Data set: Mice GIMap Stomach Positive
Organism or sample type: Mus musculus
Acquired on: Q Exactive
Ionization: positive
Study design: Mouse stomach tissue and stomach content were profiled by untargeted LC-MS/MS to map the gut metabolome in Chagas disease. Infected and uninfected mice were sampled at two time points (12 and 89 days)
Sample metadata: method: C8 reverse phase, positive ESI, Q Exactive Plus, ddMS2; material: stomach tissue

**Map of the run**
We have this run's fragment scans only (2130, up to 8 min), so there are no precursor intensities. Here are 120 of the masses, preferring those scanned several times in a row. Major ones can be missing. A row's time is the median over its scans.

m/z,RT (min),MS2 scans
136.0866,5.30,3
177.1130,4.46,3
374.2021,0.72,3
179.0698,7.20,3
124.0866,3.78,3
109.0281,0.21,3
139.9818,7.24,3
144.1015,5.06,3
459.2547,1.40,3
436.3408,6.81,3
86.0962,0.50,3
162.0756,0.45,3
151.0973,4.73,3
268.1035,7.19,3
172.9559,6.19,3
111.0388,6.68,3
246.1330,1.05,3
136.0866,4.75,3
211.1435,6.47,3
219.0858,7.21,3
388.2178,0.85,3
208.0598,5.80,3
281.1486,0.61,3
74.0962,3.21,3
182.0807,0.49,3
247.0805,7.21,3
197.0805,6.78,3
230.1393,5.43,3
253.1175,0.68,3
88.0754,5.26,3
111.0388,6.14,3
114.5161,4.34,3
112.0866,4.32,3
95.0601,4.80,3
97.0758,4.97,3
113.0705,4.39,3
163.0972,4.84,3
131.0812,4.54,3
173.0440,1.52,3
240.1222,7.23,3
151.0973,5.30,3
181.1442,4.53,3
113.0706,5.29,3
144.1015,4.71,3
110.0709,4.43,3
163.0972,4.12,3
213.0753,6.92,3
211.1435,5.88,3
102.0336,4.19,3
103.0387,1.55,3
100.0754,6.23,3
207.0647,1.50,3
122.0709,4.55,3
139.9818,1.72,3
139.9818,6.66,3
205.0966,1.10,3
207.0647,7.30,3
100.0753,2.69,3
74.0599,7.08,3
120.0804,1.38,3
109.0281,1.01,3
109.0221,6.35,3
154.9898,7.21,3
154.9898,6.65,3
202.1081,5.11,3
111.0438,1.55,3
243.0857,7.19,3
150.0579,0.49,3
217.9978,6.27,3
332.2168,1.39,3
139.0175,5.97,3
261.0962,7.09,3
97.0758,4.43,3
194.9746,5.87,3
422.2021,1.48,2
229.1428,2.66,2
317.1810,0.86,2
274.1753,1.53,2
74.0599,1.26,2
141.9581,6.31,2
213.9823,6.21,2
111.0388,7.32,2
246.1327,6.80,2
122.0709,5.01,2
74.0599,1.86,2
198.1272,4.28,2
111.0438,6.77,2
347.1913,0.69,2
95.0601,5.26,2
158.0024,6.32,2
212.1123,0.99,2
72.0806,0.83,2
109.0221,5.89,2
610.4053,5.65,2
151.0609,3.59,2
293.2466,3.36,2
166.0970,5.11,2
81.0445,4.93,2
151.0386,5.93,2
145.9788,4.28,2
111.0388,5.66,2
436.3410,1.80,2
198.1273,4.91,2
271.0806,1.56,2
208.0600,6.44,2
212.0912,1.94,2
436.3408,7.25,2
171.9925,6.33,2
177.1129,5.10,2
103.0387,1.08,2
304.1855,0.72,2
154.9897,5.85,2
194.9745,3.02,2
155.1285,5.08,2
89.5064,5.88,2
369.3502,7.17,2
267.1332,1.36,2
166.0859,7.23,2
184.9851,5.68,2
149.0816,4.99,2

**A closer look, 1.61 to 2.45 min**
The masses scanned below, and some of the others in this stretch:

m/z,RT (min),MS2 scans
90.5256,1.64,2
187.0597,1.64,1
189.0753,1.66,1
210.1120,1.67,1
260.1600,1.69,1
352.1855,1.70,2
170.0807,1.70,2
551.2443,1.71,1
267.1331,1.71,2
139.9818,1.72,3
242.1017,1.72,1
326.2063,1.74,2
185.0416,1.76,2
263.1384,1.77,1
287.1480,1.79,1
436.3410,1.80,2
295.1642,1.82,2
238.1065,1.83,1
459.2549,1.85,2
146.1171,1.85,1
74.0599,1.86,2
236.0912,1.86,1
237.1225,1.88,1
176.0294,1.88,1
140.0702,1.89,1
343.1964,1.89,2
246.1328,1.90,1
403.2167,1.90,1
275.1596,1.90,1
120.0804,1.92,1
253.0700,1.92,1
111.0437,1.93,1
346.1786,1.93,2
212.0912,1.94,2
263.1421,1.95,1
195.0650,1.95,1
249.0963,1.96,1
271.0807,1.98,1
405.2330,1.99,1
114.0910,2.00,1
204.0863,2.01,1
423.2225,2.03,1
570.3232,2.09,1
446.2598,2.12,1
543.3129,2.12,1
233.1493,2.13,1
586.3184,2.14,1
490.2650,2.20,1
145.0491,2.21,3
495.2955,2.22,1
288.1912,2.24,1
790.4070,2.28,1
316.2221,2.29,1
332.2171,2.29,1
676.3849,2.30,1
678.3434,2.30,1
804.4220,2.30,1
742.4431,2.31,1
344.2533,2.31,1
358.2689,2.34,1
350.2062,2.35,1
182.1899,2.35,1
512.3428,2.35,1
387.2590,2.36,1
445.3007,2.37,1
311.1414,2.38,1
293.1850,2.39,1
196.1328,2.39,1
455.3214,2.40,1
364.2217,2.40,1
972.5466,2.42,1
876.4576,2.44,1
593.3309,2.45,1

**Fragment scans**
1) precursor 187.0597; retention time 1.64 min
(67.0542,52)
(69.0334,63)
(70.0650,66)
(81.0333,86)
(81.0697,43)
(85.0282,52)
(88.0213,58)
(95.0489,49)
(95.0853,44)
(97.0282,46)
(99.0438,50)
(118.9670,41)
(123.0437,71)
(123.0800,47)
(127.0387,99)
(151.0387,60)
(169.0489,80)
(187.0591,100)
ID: Losses from the precursor: H2O to 169.0489, 2 H2O to 151.0387, C2H4O2 to 127.0387, CH2O2 + H2O to 123.0437. Low-mass fragments fit 169.0489 C8H9O4+, 127.0387 C6H7O3+, 123.0437 C7H7O2+, 99.0438 C5H7O2+, 97.0282 C5H5O2+, 95.0489 C6H7O+, 85.0282 C4H5O2+, 81.0697 C6H9+, 81.0333 C5H5O+, 69.0334 C4H5O+, 67.0542 C5H7+. No confident formula. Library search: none.

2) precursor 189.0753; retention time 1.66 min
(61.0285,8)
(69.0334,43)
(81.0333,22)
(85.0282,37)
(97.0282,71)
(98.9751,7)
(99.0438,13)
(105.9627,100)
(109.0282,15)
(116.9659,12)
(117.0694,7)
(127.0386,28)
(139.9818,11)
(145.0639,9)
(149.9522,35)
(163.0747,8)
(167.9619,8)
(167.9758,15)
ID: Composition C8H13O5+; not identified further. (p = 0.90).
Peaks:
  127.0386 = C6H7O3+ (loss of C2H6O2)
  109.0282 = C6H5O2+
  99.0438 = C5H7O2+ (loss of C3H6O3)
  97.0282 = C5H5O2+ (loss of C3H8O3)
  85.0282 = C4H5O2+
  81.0333 = C5H5O+
  69.0334 = C4H5O+
  61.0285 = C2H5O2+
Structure candidates for C8H14O6 [M+H-H2O]+, most likely first:
  CC1OC2OC(C(O)CO)C(O)C2O1 0.11
  none of these 0.89

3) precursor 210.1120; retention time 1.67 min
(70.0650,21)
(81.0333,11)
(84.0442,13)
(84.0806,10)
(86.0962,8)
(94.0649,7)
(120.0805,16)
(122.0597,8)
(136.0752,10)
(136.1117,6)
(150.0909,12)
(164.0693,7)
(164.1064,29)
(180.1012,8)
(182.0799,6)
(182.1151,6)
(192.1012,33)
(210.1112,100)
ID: Composition C11H16NO3+; not identified further. (p = 0.97).
Peaks:
  210.1112 = precursor
  192.1012 = C11H14NO2+ (loss of H2O)
  182.0799 = C9H12NO3+ (loss of C2H4)
  180.1012 = C10H14NO2+ (loss of CH2O)
  164.1064 = C10H14NO+ (loss of CH2O2)
  164.0693 = C9H10NO2+ (loss of C2H6O)
  150.0909 = C9H12NO+ (loss of C2H4O2)
  136.1117 = C9H14N+ (loss of C2H2O3)
  136.0752 = C8H10NO+ (loss of C3H6O2)
  122.0597 = C7H8NO+ (loss of C4H8O2)
  120.0805 = C8H10N+ (loss of C3H6O3)
  94.0649 = C6H8N+
  86.0962 = C5H12N+
  84.0806 = C5H10N+
  84.0442 = C4H6NO+
  81.0333 = C5H5O+
  70.0650 = C4H8N+

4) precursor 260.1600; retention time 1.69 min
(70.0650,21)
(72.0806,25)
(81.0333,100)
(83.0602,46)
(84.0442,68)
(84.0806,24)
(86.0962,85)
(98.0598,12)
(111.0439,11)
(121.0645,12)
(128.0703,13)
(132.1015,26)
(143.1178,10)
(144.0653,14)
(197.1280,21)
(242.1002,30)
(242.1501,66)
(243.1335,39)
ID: Ion C11H22N3O4+, likely [M+H]+ of C11H21N3O4; structure open. (p = 0.99). Likely class: Carboxylic acids and derivatives.
Peaks:
  243.1335 = C11H19N2O4+ (loss of NH3)
  242.1501 = C11H20N3O3+ (loss of H2O)
  197.1280 = C10H17N2O2+ (loss of CH5NO2)
  144.0653 = C6H10NO3+
  143.1178 = C7H15N2O+
  132.1015 = C6H14NO2+
  128.0703 = C6H10NO2+
  121.0645 = C8H9O+
  111.0439 = C6H7O2+
  98.0598 = C5H8NO+
  86.0962 = C5H12N+
  84.0806 = C5H10N+
  84.0442 = C4H6NO+
  83.0602 = C4H7N2+
  81.0333 = C5H5O+
  72.0806 = C4H10N+
  70.0650 = C4H8N+
Structure candidates for C11H21N3O4 [M+H]+, most likely first:
  Gln-Ile, CCC(C)C(NC(=O)C(N)CCC(N)=O)C(=O)O 0.06
  Gln-Leu, CC(C)CC(NC(=O)C(N)CCC(N)=O)C(=O)O 0.05
  none of these 0.89

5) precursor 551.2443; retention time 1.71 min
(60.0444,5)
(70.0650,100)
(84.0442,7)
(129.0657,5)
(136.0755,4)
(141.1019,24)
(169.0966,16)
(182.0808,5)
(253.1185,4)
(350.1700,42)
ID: Ion C24H35N6O9+, likely [M+H]+ of C24H34N6O9; structure open. (p = 0.99). Likely class: Polypeptides.
Peaks:
  350.1700 = C17H24N3O5+
  182.0808 = C9H12NO3+
  169.0966 = C8H13N2O2+
  141.1019 = C7H13N2O+
  136.0755 = C8H10NO+
  129.0657 = C5H9N2O2+
  84.0442 = C4H6NO+
  70.0650 = C4H8N+
  60.0444 = C2H6NO+

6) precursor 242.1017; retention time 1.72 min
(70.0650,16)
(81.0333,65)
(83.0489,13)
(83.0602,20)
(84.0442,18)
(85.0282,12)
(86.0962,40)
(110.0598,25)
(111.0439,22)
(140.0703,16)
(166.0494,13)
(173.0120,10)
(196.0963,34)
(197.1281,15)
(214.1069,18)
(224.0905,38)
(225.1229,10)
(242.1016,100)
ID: Composition C11H16NO5+; not identified further. (p = 0.99).
Peaks:
  242.1016 = precursor
  224.0905 = C11H14NO4+ (loss of H2O)
  214.1069 = C10H16NO4+ (loss of CO)
  196.0963 = C10H14NO3+ (loss of CH2O2)
  166.0494 = C8H8NO3+ (loss of C3H8O2)
  140.0703 = C7H10NO2+
  111.0439 = C6H7O2+
  110.0598 = C6H8NO+
  86.0962 = C5H12N+
  85.0282 = C4H5O2+
  84.0442 = C4H6NO+
  83.0489 = C5H7O+
  81.0333 = C5H5O+
  70.0650 = C4H8N+

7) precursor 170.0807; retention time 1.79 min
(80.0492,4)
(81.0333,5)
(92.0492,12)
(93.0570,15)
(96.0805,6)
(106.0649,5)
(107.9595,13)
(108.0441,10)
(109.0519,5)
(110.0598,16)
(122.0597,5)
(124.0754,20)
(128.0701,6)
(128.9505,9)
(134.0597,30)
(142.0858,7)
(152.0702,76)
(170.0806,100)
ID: Composition C8H12NO3+; not identified further. (p = 0.99).
Peaks:
  170.0806 = precursor
  152.0702 = C8H10NO2+ (loss of H2O)
  142.0858 = C7H12NO2+ (loss of CO)
  134.0597 = C8H8NO+ (loss of 2 H2O)
  128.0701 = C6H10NO2+ (loss of C2H2O)
  124.0754 = C7H10NO+ (loss of CH2O2)
  122.0597 = C7H8NO+ (loss of CH4O2)
  110.0598 = C6H8NO+ (loss of C2H4O2)
  108.0441 = C6H6NO+ (loss of C2H6O2)
  106.0649 = C7H8N+ (loss of CH2O2 + H2O)
  96.0805 = C6H10N+ (loss of C2H2O3)
  93.0570 = C6H7N+•
  92.0492 = C6H6N+ (loss of C2H6O3)
  81.0333 = C5H5O+ (loss of C3H7NO2)
  80.0492 = C5H6N+ (loss of C3H6O3)

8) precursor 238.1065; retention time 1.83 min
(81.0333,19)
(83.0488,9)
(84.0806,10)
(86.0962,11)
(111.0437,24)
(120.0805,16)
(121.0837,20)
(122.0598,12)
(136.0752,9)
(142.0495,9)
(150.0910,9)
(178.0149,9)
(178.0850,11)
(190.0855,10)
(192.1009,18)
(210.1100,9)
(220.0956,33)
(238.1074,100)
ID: Composition C12H16NO4+; not identified further. (p = 0.98).
Peaks:
  238.1074 = precursor
  220.0956 = C12H14NO3+ (loss of H2O)
  192.1009 = C11H14NO2+ (loss of CH2O2)
  190.0855 = C11H12NO2+ (loss of CH4O2)
  178.0850 = C10H12NO2+ (loss of C2H4O2)
  150.0910 = C9H12NO+ (loss of C3H4O3)
  142.0495 = C6H8NO3+ (loss of C6H8O)
  136.0752 = C8H10NO+
  122.0598 = C7H8NO+
  120.0805 = C8H10N+
  111.0437 = C6H7O2+
  86.0962 = C5H12N+
  84.0806 = C5H10N+
  83.0488 = C5H7O+
  81.0333 = C5H5O+

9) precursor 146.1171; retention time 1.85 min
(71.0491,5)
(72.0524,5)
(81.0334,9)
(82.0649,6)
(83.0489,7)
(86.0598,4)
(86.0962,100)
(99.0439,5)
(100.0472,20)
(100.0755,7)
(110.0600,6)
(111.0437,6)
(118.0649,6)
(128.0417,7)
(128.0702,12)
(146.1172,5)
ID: Composition C7H16NO2+; not identified further. (p = 1.00).
Peaks:
  146.1172 = precursor
  100.0755 = C5H10NO+ (loss of C2H6O)
  86.0962 = C5H12N+ (loss of C2H4O2)
  86.0598 = C4H8NO+ (loss of C3H8O)
  83.0489 = C5H7O+
  82.0649 = C5H8N+
  71.0491 = C4H7O+ (loss of C3H9NO)

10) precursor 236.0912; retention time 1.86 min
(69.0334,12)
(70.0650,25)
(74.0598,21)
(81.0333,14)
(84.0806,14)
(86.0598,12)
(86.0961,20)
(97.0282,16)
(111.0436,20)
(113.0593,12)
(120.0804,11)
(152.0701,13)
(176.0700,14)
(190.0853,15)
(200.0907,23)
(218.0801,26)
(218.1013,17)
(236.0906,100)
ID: Composition C12H14NO4+; not identified further. (p = 0.99).
Peaks:
  236.0906 = precursor
  218.0801 = C12H12NO3+ (loss of H2O)
  190.0853 = C11H12NO2+ (loss of CH2O2)
  176.0700 = C10H10NO2+ (loss of C2H4O2)
  152.0701 = C8H10NO2+ (loss of C4H4O2)
  120.0804 = C8H10N+
  113.0593 = C6H9O2+
  111.0436 = C6H7O2+
  97.0282 = C5H5O2+
  86.0598 = C4H8NO+
  84.0806 = C5H10N+
  81.0333 = C5H5O+
  74.0598 = C3H8NO+
  70.0650 = C4H8N+
  69.0334 = C4H5O+

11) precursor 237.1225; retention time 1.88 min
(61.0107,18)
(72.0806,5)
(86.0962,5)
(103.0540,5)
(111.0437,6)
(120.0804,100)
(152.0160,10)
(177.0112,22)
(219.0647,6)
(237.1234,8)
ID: Ion C12H17N2O3+, likely [M+H]+ of C12H16N2O3; structure open. (p = 0.93). Likely class: Carboxylic acids and derivatives.
Peaks:
  237.1234 = precursor
  120.0804 = C8H10N+
  111.0437 = C6H7O2+
  103.0540 = C8H7+
  86.0962 = C5H12N+
  72.0806 = C4H10N+
Structure candidates for C12H16N2O3 [M+H]+, most likely first:
  Ala-phe, CC(N)C(=O)NC(Cc1ccccc1)C(=O)O 0.28
  beta-Ala-Phe, NCCC(=O)NC(Cc1ccccc1)C(=O)O 0.04
  none of these 0.68

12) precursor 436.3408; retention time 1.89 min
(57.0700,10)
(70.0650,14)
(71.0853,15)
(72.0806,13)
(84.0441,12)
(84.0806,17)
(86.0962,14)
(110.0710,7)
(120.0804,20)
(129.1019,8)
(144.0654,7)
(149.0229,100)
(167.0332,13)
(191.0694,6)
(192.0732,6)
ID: Composition C26H46NO4+; not identified further. (p = 0.99). Likely class: Benzene and substituted derivatives.
Peaks:
  191.0694 = C11H11O3+
  167.0332 = C8H7O4+
  149.0229 = C8H5O3+
  71.0853 = C5H11+
  57.0700 = C4H9+

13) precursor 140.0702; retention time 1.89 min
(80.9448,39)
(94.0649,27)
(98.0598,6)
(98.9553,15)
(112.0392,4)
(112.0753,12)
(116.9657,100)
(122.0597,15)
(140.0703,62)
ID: Composition C7H10NO2+; not identified further.

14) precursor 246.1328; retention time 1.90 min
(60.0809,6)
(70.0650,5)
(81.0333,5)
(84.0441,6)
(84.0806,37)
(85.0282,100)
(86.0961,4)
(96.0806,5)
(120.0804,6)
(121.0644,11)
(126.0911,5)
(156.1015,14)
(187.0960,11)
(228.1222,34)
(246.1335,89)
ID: CAR 4:1;O, C11H19NO5, [M+H]+; acylcarnitine by its class-specific fragments. The places of the oxygens and of any double bond are not determined.
Peaks:
  246.1335 = precursor
  228.1222 = C11H18NO4+ (loss of H2O)
  187.0960 = C9H15O4+ (loss of C2H5NO)
  156.1015 = C8H14NO2+ (loss of C3H6O3)
  126.0911 = C7H12NO+
  121.0644 = C8H9O+
  120.0804 = C8H10N+
  96.0806 = C6H10N+
  86.0961 = C5H12N+
  85.0282 = C4H5O2+
  84.0806 = C5H10N+
  84.0441 = C4H6NO+
  81.0333 = C5H5O+
  70.0650 = C4H8N+
  60.0809 = C3H10N+

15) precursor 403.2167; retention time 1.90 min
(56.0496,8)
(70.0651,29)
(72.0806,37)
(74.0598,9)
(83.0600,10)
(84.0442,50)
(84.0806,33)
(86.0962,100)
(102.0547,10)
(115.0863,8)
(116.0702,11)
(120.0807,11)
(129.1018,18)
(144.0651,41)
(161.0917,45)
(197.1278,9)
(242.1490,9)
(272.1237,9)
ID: Ion C17H31N4O7+, likely [M+H]+ of C17H30N4O7; structure open. (p = 0.91). Likely class: Polypeptides.
Peaks:
  272.1237 = C11H18N3O5+
  242.1490 = C11H20N3O3+
  197.1278 = C10H17N2O2+
  161.0917 = C6H13N2O3+
  144.0651 = C6H10NO3+
  129.1018 = C6H13N2O+
  120.0807 = C8H10N+
  116.0702 = C5H10NO2+
  115.0863 = C5H11N2O+
  102.0547 = C4H8NO2+
  86.0962 = C5H12N+
  84.0806 = C5H10N+
  84.0442 = C4H6NO+
  83.0600 = C4H7N2+
  74.0598 = C3H8NO+
  72.0806 = C4H10N+
  70.0651 = C4H8N+
  56.0496 = C3H6N+

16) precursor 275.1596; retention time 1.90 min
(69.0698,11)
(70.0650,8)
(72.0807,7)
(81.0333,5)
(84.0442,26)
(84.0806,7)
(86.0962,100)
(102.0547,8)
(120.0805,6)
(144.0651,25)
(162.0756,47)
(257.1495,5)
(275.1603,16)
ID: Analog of Leu-Glu (CC(C)CC(N)C(=O)NC(CCC(=O)O)C(=O)O); mass difference +14.0157, +CH2. 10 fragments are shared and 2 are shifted. So [M+H]+ of C12H22N2O5. Reads as one more CH2 (methylated form or homolog). The scaffold is a hypothesis.
Peaks:
  275.1603 = precursor
  257.1495 = C12H21N2O4+ (loss of H2O)
  162.0756 = C6H12NO4+
  144.0651 = C6H10NO3+
  102.0547 = C4H8NO2+
  86.0962 = C5H12N+
  84.0806 = C5H10N+
  84.0442 = C4H6NO+
  72.0807 = C4H10N+
  70.0650 = C4H8N+
  69.0698 = C5H9+

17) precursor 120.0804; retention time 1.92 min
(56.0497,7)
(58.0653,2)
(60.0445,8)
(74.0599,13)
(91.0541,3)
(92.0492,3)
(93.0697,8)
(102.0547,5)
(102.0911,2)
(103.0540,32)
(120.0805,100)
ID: Composition C8H10N+; not identified further. (p = 1.00).
Peaks:
  120.0805 = precursor
  103.0540 = C8H7+ (loss of NH3)
  93.0697 = C7H9+ (loss of HCN)
  92.0492 = C6H6N+ (loss of C2H4)
  91.0541 = C7H7+ (loss of CH3N)
  56.0497 = C3H6N+ (loss of C5H4)

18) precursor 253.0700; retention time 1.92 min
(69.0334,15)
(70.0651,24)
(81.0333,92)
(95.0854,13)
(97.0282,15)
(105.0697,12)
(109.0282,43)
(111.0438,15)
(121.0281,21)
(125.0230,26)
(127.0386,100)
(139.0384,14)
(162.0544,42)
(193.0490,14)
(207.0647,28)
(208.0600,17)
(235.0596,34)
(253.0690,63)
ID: Ion C12H13O6+; neutral C12H12O6, RDBE 7; structure open.
Peaks:
  253.0690 = precursor
  235.0596 = C12H11O5+ (loss of H2O)
  207.0647 = C11H11O4+ (loss of CH2O2)
  193.0490 = C10H9O4+ (loss of C2H4O2)
  139.0384 = C7H7O3+
  127.0386 = C6H7O3+
  125.0230 = C6H5O3+
  121.0281 = C7H5O2+
  111.0438 = C6H7O2+
  109.0282 = C6H5O2+
  105.0697 = C8H9+
  97.0282 = C5H5O2+
  81.0333 = C5H5O+
  69.0334 = C4H5O+

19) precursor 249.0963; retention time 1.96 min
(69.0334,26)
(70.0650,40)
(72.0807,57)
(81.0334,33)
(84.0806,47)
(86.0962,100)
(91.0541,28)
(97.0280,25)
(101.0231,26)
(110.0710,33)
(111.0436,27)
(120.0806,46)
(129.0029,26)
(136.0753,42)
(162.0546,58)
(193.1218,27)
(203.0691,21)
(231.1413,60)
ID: Losses from the precursor: C6H12O6 to 69.0334. Low-mass fragments fit 136.0753 C8H10NO+, 120.0806 C8H10N+, 111.0436 C6H7O2+, 110.0710 C5H8N3+, 101.0231 C4H5O3+, 97.0280 C5H5O2+, 86.0962 C5H12N+, 84.0806 C5H10N+, 81.0334 C5H5O+, 72.0807 C4H10N+, 70.0650 C4H8N+, 69.0334 C4H5O+. No confident formula. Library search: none.

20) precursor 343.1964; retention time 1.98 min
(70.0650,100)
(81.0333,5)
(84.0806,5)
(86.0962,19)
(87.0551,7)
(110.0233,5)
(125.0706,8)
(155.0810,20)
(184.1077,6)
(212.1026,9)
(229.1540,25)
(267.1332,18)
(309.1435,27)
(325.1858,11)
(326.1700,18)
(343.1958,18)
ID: Ion C15H27N4O5+, likely [M+H]+ of C15H26N4O5; structure open. (p = 0.95). Likely class: Carboxylic acids and derivatives.
Peaks:
  343.1958 = precursor
  326.1700 = C15H24N3O5+ (loss of NH3)
  325.1858 = C15H25N4O4+ (loss of H2O)
  267.1332 = C13H19N2O4+ (loss of C2H8N2O)
  229.1540 = C11H21N2O3+
  212.1026 = C9H14N3O3+
  184.1077 = C8H14N3O2+
  155.0810 = C7H11N2O2+
  125.0706 = C6H9N2O+
  110.0233 = C5H4NO2+
  87.0551 = C3H7N2O+
  86.0962 = C5H12N+
  84.0806 = C5H10N+
  81.0333 = C5H5O+
  70.0650 = C4H8N+
Structure candidates for C15H26N4O5 [M+H]+, most likely first:
  Asn-Ile-Pro, CCC(C)C(NC(=O)C(N)CC(N)=O)C(=O)N1CCCC1C(=O)O 0.12
  Asn-Leu-Pro, CC(C)CC(NC(=O)C(N)CC(N)=O)C(=O)N1CCCC1C(=O)O 0.05
  none of these 0.83

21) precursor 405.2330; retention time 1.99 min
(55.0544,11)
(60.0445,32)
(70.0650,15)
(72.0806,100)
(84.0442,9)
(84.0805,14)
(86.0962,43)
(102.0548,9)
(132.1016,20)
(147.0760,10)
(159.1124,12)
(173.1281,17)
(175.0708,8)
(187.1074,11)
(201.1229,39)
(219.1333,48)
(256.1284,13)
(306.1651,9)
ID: Ion C17H33N4O7+, likely [M+H]+ of C17H32N4O7; structure open. (p = 0.98). Likely class: Polypeptides.
Peaks:
  306.1651 = C12H24N3O6+ (loss of C5H9NO)
  256.1284 = C11H18N3O4+
  219.1333 = C9H19N2O4+
  201.1229 = C9H17N2O3+
  187.1074 = C8H15N2O3+
  175.0708 = C6H11N2O4+
  173.1281 = C8H17N2O2+
  159.1124 = C7H15N2O2+
  147.0760 = C5H11N2O3+
  132.1016 = C6H14NO2+
  102.0548 = C4H8NO2+
  86.0962 = C5H12N+
  84.0805 = C5H10N+
  84.0442 = C4H6NO+
  72.0806 = C4H10N+
  70.0650 = C4H8N+
  60.0445 = C2H6NO+
  55.0544 = C4H7+
Structure candidates for C17H32N4O7 [M+H]+, most likely first:
  CC(C)CC(NC(=O)C(CO)NC(=O)C(CO)NC(=O)C(N)C(C)C)C(=O)O (in silico) 0.11
  CCC(C)C(NC(=O)C(CO)NC(=O)C(CO)NC(=O)C(N)C(C)C)C(=O)O (in silico) 0.07
  none of these 0.82

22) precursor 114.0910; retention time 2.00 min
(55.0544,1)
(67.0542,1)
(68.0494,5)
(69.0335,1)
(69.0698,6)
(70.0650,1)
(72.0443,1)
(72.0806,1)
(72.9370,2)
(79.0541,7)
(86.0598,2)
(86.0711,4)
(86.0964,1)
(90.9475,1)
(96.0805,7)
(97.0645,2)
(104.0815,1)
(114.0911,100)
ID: Composition C6H12NO+; not identified further. (p = 1.00).
Peaks:
  114.0911 = precursor
  97.0645 = C6H9O+ (loss of NH3)
  96.0805 = C6H10N+ (loss of H2O)
  86.0964 = C5H12N+ (loss of CO)
  86.0598 = C4H8NO+ (loss of C2H4)
  79.0541 = C6H7+ (loss of H2O + NH3)
  72.0806 = C4H10N+ (loss of C2H2O)
  72.0443 = C3H6NO+ (loss of C3H6)
  70.0650 = C4H8N+ (loss of C2H4O)
  69.0698 = C5H9+ (loss of CH3NO)
  69.0335 = C4H5O+ (loss of C2H7N)
  68.0494 = C4H6N+ (loss of C2H6O)
  67.0542 = C5H7+ (loss of CH5NO)
  55.0544 = C4H7+ (loss of C2H5NO)

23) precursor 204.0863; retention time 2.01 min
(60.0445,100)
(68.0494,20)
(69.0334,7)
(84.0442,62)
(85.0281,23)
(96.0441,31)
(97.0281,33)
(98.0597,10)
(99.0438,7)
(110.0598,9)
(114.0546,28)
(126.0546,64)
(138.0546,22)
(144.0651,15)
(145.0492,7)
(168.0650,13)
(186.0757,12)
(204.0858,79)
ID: Composition C8H14NO5+; not identified further. (p = 1.00). Likely class: Organooxygen compounds.
Peaks:
  204.0858 = precursor
  186.0757 = C8H12NO4+ (loss of H2O)
  168.0650 = C8H10NO3+ (loss of 2 H2O)
  145.0492 = C6H9O4+ (loss of C2H5NO)
  144.0651 = C6H10NO3+ (loss of C2H4O2)
  138.0546 = C7H8NO2+
  126.0546 = C6H8NO2+ (loss of C2H6O3)
  114.0546 = C5H8NO2+ (loss of C3H6O3)
  110.0598 = C6H8NO+ (loss of C2H6O4)
  99.0438 = C5H7O2+
  98.0597 = C5H8NO+
  97.0281 = C5H5O2+
  96.0441 = C5H6NO+
  85.0281 = C4H5O2+
  84.0442 = C4H6NO+
  69.0334 = C4H5O+
  68.0494 = C4H6N+
  60.0445 = C2H6NO+

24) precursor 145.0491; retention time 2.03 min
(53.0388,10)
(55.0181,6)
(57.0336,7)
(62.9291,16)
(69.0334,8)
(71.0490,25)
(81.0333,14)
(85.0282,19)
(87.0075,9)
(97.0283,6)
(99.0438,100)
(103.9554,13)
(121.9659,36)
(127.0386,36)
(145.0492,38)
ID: Composition C6H9O4+; not identified further. (p = 1.00).
Peaks:
  145.0492 = precursor
  127.0386 = C6H7O3+ (loss of H2O)
  99.0438 = C5H7O2+ (loss of CH2O2)
  97.0283 = C5H5O2+ (loss of CH4O2)
  87.0075 = C3H3O3+ (loss of C3H6O)
  85.0282 = C4H5O2+ (loss of C2H4O2)
  81.0333 = C5H5O+ (loss of CH2O2 + H2O)
  71.0490 = C4H7O+ (loss of C2H2O3)
  69.0334 = C4H5O+ (loss of C2H4O3)
  57.0336 = C3H5O+ (loss of C3H4O3)
  55.0181 = C3H3O+ (loss of C3H6O3)
  53.0388 = C4H5+ (loss of C2H4O4)

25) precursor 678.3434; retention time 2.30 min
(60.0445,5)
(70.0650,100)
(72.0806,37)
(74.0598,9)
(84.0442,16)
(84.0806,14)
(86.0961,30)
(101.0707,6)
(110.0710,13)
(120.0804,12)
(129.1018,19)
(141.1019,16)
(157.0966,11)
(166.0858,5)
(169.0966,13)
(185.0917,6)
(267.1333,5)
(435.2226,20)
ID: Ion C31H48N7O10+, likely [M+H]+ of C31H47N7O10; structure open. (p = 0.92). Likely class: Polypeptides.
Peaks:
  435.2226 = C21H31N4O6+
  267.1333 = C13H19N2O4+
  185.0917 = C8H13N2O3+
  169.0966 = C8H13N2O2+
  166.0858 = C9H12NO2+
  157.0966 = C7H13N2O2+
  141.1019 = C7H13N2O+
  129.1018 = C6H13N2O+
  120.0804 = C8H10N+
  110.0710 = C5H8N3+
  101.0707 = C4H9N2O+
  86.0961 = C5H12N+
  84.0806 = C5H10N+
  84.0442 = C4H6NO+
  74.0598 = C3H8NO+
  72.0806 = C4H10N+
  70.0650 = C4H8N+
  60.0445 = C2H6NO+
Structure candidates for C31H47N7O10 [M+H]+, most likely first:
  CC(NC(=O)C1CCCN1C(=O)C(CO)NC(=O)C(NC(=O)CN)C(C)C)C(=O)NC(C(=O)NC(Cc1ccccc1)C(=O)O)C(C)O (in silico) 0.18
  none of these 0.82

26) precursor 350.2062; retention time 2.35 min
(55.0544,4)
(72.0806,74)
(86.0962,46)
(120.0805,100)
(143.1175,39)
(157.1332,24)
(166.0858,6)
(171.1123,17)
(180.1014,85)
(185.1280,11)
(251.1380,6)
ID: Ion C18H28N3O4+, likely [M+H]+ of C18H27N3O4; structure open. (p = 0.97).
Peaks:
  251.1380 = C13H19N2O3+ (loss of C5H9NO)
  185.1280 = C9H17N2O2+
  180.1014 = C10H14NO2+
  171.1123 = C8H15N2O2+
  166.0858 = C9H12NO2+
  157.1332 = C8H17N2O+
  143.1175 = C7H15N2O+
  120.0805 = C8H10N+
  86.0962 = C5H12N+
  72.0806 = C4H10N+
  55.0544 = C4H7+

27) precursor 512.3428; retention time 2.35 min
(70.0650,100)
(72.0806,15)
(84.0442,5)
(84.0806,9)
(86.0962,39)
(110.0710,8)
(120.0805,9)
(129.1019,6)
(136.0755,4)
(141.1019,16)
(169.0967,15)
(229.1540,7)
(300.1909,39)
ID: Ion C25H46N5O6+, likely [M+H]+ of C25H45N5O6; structure open. (p = 0.95). Likely class: Polypeptides.
Peaks:
  300.1909 = C14H26N3O4+
  229.1540 = C11H21N2O3+
  169.0967 = C8H13N2O2+
  141.1019 = C7H13N2O+
  136.0755 = C8H10NO+
  129.1019 = C6H13N2O+
  120.0805 = C8H10N+
  110.0710 = C5H8N3+
  86.0962 = C5H12N+
  84.0806 = C5H10N+
  84.0442 = C4H6NO+
  72.0806 = C4H10N+
  70.0650 = C4H8N+

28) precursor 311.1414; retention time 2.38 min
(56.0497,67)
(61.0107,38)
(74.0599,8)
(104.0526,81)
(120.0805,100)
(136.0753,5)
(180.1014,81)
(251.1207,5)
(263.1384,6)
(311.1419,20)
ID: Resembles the [M+H]+ spectrum of H-Met-Phe-OH (CSCCC(N)C(=O)NC(Cc1ccccc1)C(=O)O, m/z 297.1267); the precursor differs by +CH2. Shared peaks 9, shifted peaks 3. That gives C15H22N2O3S ([M+H]+). Probably one more CH2 (methylated form or homolog); the site is not known. The link is tentative.
Peaks:
  311.1419 = precursor
  263.1384 = C14H19N2O3+ (loss of CH4S)
  251.1207 = C13H19N2OS+ (loss of C2H4O2)
  180.1014 = C10H14NO2+
  120.0805 = C8H10N+
  104.0526 = C4H10NS+
  74.0599 = C3H8NO+
  61.0107 = C2H5S+
  56.0497 = C3H6N+

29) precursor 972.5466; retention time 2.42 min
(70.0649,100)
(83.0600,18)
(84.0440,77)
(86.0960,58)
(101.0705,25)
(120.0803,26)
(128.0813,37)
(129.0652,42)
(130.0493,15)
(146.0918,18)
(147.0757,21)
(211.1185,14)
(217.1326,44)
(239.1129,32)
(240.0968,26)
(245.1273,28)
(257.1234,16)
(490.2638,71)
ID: Ion C46H74N11O12+, likely [M+H]+ of C46H73N11O12; structure open. (p = 0.91). Likely class: Polypeptides.
Peaks:
  245.1273 = C14H17N2O2+
  240.0968 = C10H14N3O4+
  217.1326 = C13H17N2O+
  211.1185 = C9H15N4O2+
  147.0757 = C5H11N2O3+
  146.0918 = C5H12N3O2+
  130.0493 = C5H8NO3+
  129.0652 = C5H9N2O2+
  128.0813 = C5H10N3O+
  120.0803 = C8H10N+
  101.0705 = C4H9N2O+
  86.0960 = C5H12N+
  84.0440 = C4H6NO+
  83.0600 = C4H7N2+
  70.0649 = C4H8N+

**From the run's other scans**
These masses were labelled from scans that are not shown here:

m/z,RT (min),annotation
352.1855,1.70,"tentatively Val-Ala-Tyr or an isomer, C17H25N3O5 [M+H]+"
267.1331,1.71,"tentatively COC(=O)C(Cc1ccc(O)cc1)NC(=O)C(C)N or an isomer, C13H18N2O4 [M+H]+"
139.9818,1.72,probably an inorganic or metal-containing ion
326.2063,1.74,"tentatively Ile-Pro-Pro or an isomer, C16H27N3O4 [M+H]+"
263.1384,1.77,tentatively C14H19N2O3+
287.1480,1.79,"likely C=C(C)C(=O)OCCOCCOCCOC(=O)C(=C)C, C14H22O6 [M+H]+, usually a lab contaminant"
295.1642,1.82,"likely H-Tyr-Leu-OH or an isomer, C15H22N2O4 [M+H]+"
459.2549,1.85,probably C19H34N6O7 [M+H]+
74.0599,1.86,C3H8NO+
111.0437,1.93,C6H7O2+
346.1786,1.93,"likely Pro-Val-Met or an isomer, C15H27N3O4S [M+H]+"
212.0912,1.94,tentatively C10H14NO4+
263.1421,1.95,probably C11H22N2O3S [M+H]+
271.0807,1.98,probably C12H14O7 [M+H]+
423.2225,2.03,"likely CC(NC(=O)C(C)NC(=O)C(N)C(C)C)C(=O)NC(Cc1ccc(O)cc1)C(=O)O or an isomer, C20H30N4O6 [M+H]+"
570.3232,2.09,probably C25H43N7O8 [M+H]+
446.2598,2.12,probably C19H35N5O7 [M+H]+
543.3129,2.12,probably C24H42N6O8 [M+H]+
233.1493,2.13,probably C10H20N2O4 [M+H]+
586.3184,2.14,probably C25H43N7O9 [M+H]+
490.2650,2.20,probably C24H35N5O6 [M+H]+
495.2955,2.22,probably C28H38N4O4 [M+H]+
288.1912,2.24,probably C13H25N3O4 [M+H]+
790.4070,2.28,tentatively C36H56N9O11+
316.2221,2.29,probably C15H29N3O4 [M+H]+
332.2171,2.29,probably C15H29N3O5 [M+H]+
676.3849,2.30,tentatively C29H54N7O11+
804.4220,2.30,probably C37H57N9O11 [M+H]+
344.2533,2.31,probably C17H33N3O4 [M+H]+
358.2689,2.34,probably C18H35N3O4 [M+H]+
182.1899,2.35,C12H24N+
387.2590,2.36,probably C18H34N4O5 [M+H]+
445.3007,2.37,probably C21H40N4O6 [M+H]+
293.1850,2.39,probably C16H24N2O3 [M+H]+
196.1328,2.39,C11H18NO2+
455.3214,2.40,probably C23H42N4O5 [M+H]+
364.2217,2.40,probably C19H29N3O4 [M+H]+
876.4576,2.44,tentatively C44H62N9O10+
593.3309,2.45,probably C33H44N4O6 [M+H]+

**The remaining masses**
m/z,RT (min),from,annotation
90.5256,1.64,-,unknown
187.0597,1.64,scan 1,unknown
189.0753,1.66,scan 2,C8H13O5+
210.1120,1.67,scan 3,C11H16NO3+
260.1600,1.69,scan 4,probably C11H21N3O4 [M+H]+
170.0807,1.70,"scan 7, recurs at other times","C8H12NO3+ (perhaps background, or a peak's tail)"
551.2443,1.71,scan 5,probably C24H34N6O9 [M+H]+
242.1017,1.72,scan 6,C11H16NO5+
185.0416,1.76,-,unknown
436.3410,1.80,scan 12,C26H46NO4+
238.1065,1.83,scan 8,C12H16NO4+
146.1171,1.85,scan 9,C7H16NO2+
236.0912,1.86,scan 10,C12H14NO4+
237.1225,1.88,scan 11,probably C12H16N2O3 [M+H]+
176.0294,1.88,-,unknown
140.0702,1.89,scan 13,probably C7H10NO2+
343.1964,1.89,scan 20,probably C15H26N4O5 [M+H]+
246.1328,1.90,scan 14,"CAR 4:1;O, C11H19NO5 [M+H]+"
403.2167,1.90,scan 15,probably C17H30N4O7 [M+H]+
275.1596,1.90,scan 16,probably C12H22N2O5 [M+H]+
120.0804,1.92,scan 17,C8H10N+
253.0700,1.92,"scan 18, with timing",probably [M+H-H2O]+ of the molecule that gives 271.0807 (C12H14O7)
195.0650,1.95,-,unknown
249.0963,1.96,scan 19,unknown
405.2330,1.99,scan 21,probably C17H32N4O7 [M+H]+
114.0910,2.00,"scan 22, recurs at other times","C6H12NO+ (perhaps background, or a peak's tail)"
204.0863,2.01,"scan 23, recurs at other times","C8H14NO5+ (perhaps background, or a peak's tail)"
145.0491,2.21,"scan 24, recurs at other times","C6H9O4+ (perhaps background, or a peak's tail)"
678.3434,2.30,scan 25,probably C31H47N7O10 [M+H]+
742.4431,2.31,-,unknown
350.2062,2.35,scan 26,probably C18H27N3O4 [M+H]+
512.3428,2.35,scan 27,probably C25H45N5O6 [M+H]+
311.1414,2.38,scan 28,probably C15H22N2O3S [M+H]+
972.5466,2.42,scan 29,probably C46H73N11O12 [M+H]+

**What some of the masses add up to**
- At 1.98 min, 2 masses probably come from one molecule, C12H14O7: 271.0807 [M+H]+ and 253.0700 [M+H-H2O]+.